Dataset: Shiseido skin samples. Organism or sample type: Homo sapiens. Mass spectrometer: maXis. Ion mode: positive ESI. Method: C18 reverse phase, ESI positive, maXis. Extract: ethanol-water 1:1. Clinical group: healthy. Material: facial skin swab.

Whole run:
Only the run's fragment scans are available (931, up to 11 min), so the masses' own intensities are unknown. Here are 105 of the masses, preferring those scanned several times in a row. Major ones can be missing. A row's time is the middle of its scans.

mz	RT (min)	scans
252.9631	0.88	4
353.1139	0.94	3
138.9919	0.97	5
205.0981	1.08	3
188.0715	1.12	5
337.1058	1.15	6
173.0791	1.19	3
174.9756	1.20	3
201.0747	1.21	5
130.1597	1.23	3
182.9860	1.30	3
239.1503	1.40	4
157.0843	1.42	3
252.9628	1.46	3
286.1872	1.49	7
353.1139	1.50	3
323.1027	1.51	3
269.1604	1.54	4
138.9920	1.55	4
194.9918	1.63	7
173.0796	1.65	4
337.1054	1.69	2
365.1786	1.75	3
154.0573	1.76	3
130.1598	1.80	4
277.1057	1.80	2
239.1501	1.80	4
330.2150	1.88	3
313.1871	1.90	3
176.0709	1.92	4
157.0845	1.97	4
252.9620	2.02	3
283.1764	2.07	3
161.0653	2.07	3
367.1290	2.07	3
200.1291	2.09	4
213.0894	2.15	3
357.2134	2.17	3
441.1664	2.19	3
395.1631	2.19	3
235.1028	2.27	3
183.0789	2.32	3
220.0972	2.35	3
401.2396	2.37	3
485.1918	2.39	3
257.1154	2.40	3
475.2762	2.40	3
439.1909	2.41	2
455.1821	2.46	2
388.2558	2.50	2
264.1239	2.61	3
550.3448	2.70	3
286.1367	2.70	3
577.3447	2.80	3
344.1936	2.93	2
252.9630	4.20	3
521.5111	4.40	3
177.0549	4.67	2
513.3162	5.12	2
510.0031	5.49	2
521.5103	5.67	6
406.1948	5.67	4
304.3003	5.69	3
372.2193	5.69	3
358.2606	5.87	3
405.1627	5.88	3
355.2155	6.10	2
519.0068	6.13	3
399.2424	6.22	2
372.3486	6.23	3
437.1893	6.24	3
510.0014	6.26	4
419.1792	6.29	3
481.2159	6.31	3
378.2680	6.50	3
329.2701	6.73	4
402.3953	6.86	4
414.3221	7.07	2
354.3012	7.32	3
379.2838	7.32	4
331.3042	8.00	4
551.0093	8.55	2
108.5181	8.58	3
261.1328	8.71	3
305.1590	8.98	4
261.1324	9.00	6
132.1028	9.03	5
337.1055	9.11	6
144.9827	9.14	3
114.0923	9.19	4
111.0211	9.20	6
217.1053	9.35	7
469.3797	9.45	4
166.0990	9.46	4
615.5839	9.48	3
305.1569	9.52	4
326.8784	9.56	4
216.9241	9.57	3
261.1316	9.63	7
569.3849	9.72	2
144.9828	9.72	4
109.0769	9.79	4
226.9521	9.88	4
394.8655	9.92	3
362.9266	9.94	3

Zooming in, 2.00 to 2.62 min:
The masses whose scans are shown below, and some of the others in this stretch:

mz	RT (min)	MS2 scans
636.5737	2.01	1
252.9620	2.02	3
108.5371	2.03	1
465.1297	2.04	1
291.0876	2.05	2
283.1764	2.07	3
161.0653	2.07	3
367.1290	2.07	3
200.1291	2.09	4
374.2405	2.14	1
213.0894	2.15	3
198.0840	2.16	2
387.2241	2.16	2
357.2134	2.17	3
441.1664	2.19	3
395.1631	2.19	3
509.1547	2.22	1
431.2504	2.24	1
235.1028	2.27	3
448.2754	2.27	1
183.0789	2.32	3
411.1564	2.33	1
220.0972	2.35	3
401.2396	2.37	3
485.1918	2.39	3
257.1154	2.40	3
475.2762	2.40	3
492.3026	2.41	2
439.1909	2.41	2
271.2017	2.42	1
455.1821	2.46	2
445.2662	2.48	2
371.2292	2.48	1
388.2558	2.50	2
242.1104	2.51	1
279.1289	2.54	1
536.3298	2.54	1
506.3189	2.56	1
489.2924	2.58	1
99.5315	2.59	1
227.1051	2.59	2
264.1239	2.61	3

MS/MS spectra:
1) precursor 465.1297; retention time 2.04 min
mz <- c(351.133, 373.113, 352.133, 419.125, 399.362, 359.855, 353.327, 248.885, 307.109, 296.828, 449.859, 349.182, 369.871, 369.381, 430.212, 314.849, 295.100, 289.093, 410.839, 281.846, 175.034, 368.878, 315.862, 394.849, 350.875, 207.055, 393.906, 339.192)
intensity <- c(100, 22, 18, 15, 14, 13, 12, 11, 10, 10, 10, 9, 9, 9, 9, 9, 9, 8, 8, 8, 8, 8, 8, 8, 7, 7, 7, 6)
Precursor loses CH2O2 to 419.125. Ranked ion formulas (unconfirmed): C25H25N2O3S2+, score 0.23.

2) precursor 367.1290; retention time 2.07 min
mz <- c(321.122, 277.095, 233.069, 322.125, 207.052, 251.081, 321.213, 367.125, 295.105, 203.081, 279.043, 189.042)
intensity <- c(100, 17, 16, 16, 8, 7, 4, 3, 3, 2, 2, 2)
Precursor loses CH2O2 to 321.122. Ranked ion formulas (unconfirmed): C20H19N2O5+, score 0.81. The first would be C20H18N2O5 as [M+H]+.

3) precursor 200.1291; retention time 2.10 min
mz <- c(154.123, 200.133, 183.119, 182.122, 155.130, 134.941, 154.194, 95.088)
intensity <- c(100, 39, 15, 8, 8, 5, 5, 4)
Precursor loses CH2O2 to 154.123. Likely formula C10H17NO3 ([M+H]+, ion C10H18NO3+). This scan alone may not settle the call.
Ranked candidates for C10H17NO3 [M+H]+: 1-acetamido-4-methylcyclohexane-1-carboxylic acid, CC(=O)NC1(C(=O)O)CCC(C)CC1 (13%); something else (87%)

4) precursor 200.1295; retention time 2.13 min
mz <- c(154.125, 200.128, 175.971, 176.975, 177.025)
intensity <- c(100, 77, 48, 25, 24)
Precursor loses CH2O2 to 154.125. The ion is C10H18NO3+. This scan alone may not settle the call.

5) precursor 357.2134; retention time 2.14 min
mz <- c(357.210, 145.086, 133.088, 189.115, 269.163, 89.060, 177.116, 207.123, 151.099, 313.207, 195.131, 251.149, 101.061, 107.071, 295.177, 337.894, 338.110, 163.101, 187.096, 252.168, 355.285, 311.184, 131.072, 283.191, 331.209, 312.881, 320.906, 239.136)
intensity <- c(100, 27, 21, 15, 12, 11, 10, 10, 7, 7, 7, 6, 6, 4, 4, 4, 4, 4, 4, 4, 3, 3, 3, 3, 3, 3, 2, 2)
Ion formula probably C15H33O9+. This scan alone may not settle the call.

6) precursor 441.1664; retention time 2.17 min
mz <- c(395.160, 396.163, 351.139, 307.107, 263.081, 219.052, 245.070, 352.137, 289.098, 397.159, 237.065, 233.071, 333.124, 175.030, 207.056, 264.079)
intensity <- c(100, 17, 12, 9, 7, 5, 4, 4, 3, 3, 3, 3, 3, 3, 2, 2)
Precursor loses CH2O2 to 395.160. Ranked ion formulas (unconfirmed): C20H29N2O7S+, score 0.09.

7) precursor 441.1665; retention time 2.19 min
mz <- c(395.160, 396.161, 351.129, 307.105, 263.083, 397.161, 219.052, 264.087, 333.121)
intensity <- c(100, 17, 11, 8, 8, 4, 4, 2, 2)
Precursor loses CH2O2 to 395.160. Ranked ion formulas (unconfirmed): C23H25N2O7+, score 0.71. The first would be C23H24N2O7 as [M+H]+.

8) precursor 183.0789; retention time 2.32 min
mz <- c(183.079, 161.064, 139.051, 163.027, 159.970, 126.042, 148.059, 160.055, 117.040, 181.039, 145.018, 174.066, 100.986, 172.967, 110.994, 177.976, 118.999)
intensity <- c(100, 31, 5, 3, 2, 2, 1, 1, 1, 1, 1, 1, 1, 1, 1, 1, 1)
Reads as inorganic or metal-containing ion. This scan alone may not settle the call.

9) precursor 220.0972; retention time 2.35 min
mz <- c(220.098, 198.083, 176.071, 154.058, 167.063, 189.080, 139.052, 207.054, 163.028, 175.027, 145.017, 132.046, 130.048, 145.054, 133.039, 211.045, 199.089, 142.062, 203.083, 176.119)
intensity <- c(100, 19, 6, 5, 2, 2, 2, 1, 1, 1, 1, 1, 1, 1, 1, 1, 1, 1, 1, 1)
Ion formula probably C12H14NO3+. This scan alone may not settle the call.

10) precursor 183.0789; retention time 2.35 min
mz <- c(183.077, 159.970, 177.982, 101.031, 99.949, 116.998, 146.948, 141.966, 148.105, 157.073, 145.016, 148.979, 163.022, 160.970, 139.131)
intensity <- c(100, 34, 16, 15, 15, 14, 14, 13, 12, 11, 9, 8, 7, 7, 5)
Reads as inorganic or metal-containing ion. This scan alone may not settle the call.

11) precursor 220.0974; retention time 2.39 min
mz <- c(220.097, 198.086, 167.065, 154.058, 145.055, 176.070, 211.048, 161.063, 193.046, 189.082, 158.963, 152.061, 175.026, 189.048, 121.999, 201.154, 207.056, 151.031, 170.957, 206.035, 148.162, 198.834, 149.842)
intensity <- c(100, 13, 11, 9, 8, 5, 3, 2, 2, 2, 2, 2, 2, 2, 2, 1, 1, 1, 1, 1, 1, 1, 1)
Ion formula probably C12H14NO3+. This scan alone may not settle the call.

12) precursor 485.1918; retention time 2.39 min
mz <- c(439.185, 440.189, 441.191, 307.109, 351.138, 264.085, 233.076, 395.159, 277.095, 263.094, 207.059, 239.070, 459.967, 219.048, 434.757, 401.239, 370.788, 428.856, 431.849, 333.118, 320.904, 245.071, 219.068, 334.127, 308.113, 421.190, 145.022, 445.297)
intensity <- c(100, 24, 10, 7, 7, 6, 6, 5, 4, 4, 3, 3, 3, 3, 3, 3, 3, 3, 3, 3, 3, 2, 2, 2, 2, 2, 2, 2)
Precursor loses CH2O2 to 439.185. Ranked ion formulas (unconfirmed): C25H29N2O8+, score 0.51; C29H29N2O3S+, score 0.08. The first would be C25H28N2O8 as [M+H]+.

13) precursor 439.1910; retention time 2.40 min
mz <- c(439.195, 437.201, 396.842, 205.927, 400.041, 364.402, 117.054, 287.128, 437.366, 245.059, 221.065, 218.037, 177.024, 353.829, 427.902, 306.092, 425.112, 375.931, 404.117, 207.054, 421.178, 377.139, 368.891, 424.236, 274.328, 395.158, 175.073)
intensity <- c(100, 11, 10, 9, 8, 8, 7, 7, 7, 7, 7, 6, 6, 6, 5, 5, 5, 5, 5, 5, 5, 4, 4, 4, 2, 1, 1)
Precursor loses H2O to 421.178. Low-mass fragments fit 117.054 C5H9O3+.

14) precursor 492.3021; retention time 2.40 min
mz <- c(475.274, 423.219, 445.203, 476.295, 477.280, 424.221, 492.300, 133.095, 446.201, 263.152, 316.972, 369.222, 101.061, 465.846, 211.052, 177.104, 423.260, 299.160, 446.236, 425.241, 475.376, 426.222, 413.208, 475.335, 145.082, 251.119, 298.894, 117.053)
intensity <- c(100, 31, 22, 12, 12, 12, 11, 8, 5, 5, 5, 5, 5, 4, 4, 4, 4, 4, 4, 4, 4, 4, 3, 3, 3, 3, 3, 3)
Precursor loses NH3 to 475.274.

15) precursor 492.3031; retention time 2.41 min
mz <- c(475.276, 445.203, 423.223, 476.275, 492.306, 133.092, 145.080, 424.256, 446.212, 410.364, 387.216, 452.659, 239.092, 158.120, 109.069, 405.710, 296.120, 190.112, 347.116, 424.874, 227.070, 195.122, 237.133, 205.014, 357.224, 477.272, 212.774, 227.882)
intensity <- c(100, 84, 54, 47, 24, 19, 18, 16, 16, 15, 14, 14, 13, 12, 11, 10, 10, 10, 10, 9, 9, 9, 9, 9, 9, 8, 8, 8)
Precursor loses NH3 to 475.276.

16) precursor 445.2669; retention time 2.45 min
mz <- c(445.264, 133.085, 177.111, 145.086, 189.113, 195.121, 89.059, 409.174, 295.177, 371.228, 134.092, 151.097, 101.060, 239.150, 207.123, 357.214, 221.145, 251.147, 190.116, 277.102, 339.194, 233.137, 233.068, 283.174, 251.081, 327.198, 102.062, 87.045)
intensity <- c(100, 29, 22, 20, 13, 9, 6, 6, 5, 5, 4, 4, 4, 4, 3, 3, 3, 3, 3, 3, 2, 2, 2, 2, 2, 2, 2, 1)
Ion formula probably C19H41O11+. This scan alone may not settle the call.
Ranked candidates for C19H40O11 [M+H]+: OCCOCCOCCOCCOCCOCCOCCOCCOCCOCO (28%); COC(O)COCCOCCOCCOCCOCCOCCOCCOCCO (5%); OCCOCCOCCOCC(COCCOCCOCCO)OCCOCCO (4%); something else (63%)

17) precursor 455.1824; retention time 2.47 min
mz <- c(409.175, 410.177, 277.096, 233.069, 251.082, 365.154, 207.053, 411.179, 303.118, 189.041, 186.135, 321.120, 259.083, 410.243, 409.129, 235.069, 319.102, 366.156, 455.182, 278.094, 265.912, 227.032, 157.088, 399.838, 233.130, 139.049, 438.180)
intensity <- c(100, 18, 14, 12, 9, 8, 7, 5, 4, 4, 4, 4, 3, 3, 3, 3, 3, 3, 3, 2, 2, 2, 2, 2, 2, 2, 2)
Reads as metal adduct ion.

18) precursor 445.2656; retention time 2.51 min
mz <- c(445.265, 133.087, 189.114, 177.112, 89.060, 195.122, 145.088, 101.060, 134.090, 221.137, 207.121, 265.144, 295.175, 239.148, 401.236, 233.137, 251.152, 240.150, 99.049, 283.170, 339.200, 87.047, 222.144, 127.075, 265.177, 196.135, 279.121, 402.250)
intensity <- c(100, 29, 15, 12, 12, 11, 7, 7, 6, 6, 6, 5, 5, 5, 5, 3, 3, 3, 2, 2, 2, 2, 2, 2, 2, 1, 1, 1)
Likely formula C19H40O11 ([M+H]+, ion C19H41O11+).

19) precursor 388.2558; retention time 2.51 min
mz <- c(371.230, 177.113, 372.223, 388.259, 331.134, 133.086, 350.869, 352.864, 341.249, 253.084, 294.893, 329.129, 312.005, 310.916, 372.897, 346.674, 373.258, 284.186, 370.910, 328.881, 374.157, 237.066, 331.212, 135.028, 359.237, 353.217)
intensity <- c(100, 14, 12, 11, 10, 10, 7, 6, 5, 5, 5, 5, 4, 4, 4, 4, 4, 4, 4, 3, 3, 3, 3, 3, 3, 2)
Precursor loses NH3 to 371.230. Ion formula probably C16H38NO9+. Another ion of the same compound would help confirm this.

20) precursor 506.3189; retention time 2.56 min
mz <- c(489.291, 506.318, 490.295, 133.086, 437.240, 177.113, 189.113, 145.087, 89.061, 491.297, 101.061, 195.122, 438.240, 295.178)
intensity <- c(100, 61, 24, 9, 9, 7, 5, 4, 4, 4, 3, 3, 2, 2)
Likely formula C21H44O12 ([M+NH4]+, ion C21H48NO12+). Likely class: Glycerolipids.
Ranked candidates for C21H44O12 [M+NH4]+: OCCOCCOCCOCCOCCOCC(O)COCCOCCOCCOCCO (in silico) (6%); OCCOCCOCCOCCOCCOCCOCC(O)COCCOCCOCCO (in silico) (5%); something else (89%)

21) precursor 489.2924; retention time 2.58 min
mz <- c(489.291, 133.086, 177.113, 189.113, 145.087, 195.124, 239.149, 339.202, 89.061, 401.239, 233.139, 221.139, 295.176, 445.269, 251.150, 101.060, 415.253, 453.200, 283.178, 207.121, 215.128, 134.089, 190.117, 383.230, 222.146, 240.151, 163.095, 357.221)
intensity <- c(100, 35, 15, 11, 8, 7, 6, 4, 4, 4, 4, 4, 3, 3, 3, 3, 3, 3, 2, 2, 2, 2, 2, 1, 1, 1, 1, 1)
Elutes with scan 20, and together they fit one molecule, C21H44O12, as [M+NH4]+ there and [M+H]+ here. So this ion is probably C21H45O12+.

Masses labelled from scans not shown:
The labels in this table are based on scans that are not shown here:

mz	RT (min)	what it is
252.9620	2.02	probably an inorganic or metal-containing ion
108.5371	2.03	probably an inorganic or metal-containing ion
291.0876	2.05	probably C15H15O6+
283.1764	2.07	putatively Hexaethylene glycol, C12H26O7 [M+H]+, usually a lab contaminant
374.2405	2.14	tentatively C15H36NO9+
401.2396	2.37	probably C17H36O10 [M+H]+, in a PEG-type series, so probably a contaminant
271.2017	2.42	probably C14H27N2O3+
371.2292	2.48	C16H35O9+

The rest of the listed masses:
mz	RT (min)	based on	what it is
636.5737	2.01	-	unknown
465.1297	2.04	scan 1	unknown
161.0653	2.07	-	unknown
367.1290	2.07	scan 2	unknown
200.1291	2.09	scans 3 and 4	probably C10H17NO3 [M+H]+
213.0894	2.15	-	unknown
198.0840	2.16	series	likely a PEG-type polymer or detergent, in a series with steps of C2H4O
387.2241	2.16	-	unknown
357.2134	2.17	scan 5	tentatively C15H33O9+, in a PEG-type series, so probably a contaminant
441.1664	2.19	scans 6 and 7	unknown
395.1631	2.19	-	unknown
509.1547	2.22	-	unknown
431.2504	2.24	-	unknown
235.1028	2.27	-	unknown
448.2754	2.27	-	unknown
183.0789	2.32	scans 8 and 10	probably an inorganic or metal-containing ion
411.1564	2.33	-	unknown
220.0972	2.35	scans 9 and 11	tentatively C12H14NO3+, in a PEG-type series, so probably a contaminant
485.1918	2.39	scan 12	unknown
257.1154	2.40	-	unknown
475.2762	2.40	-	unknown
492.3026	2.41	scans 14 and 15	unknown
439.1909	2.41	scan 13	unknown
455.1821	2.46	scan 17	probably a metal adduct ion
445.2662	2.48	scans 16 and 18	probably C19H40O11 [M+H]+, in a PEG-type series, so probably a contaminant
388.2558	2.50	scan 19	tentatively C16H38NO9+
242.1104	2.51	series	likely a PEG-type polymer or detergent, in a series with steps of C2H4O
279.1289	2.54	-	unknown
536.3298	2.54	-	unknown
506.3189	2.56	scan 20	probably C21H44O12 [M+NH4]+
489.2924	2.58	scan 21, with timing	probably [M+H]+ of the molecule that gives 506.3189 (C21H44O12)
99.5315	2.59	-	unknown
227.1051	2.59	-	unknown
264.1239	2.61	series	likely a PEG-type polymer or detergent, in a series with steps of C2H4O

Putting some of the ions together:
- At 2.56 min, 2 masses probably come from one molecule, C21H44O12: 506.3189 [M+NH4]+ and 489.2924 [M+H]+.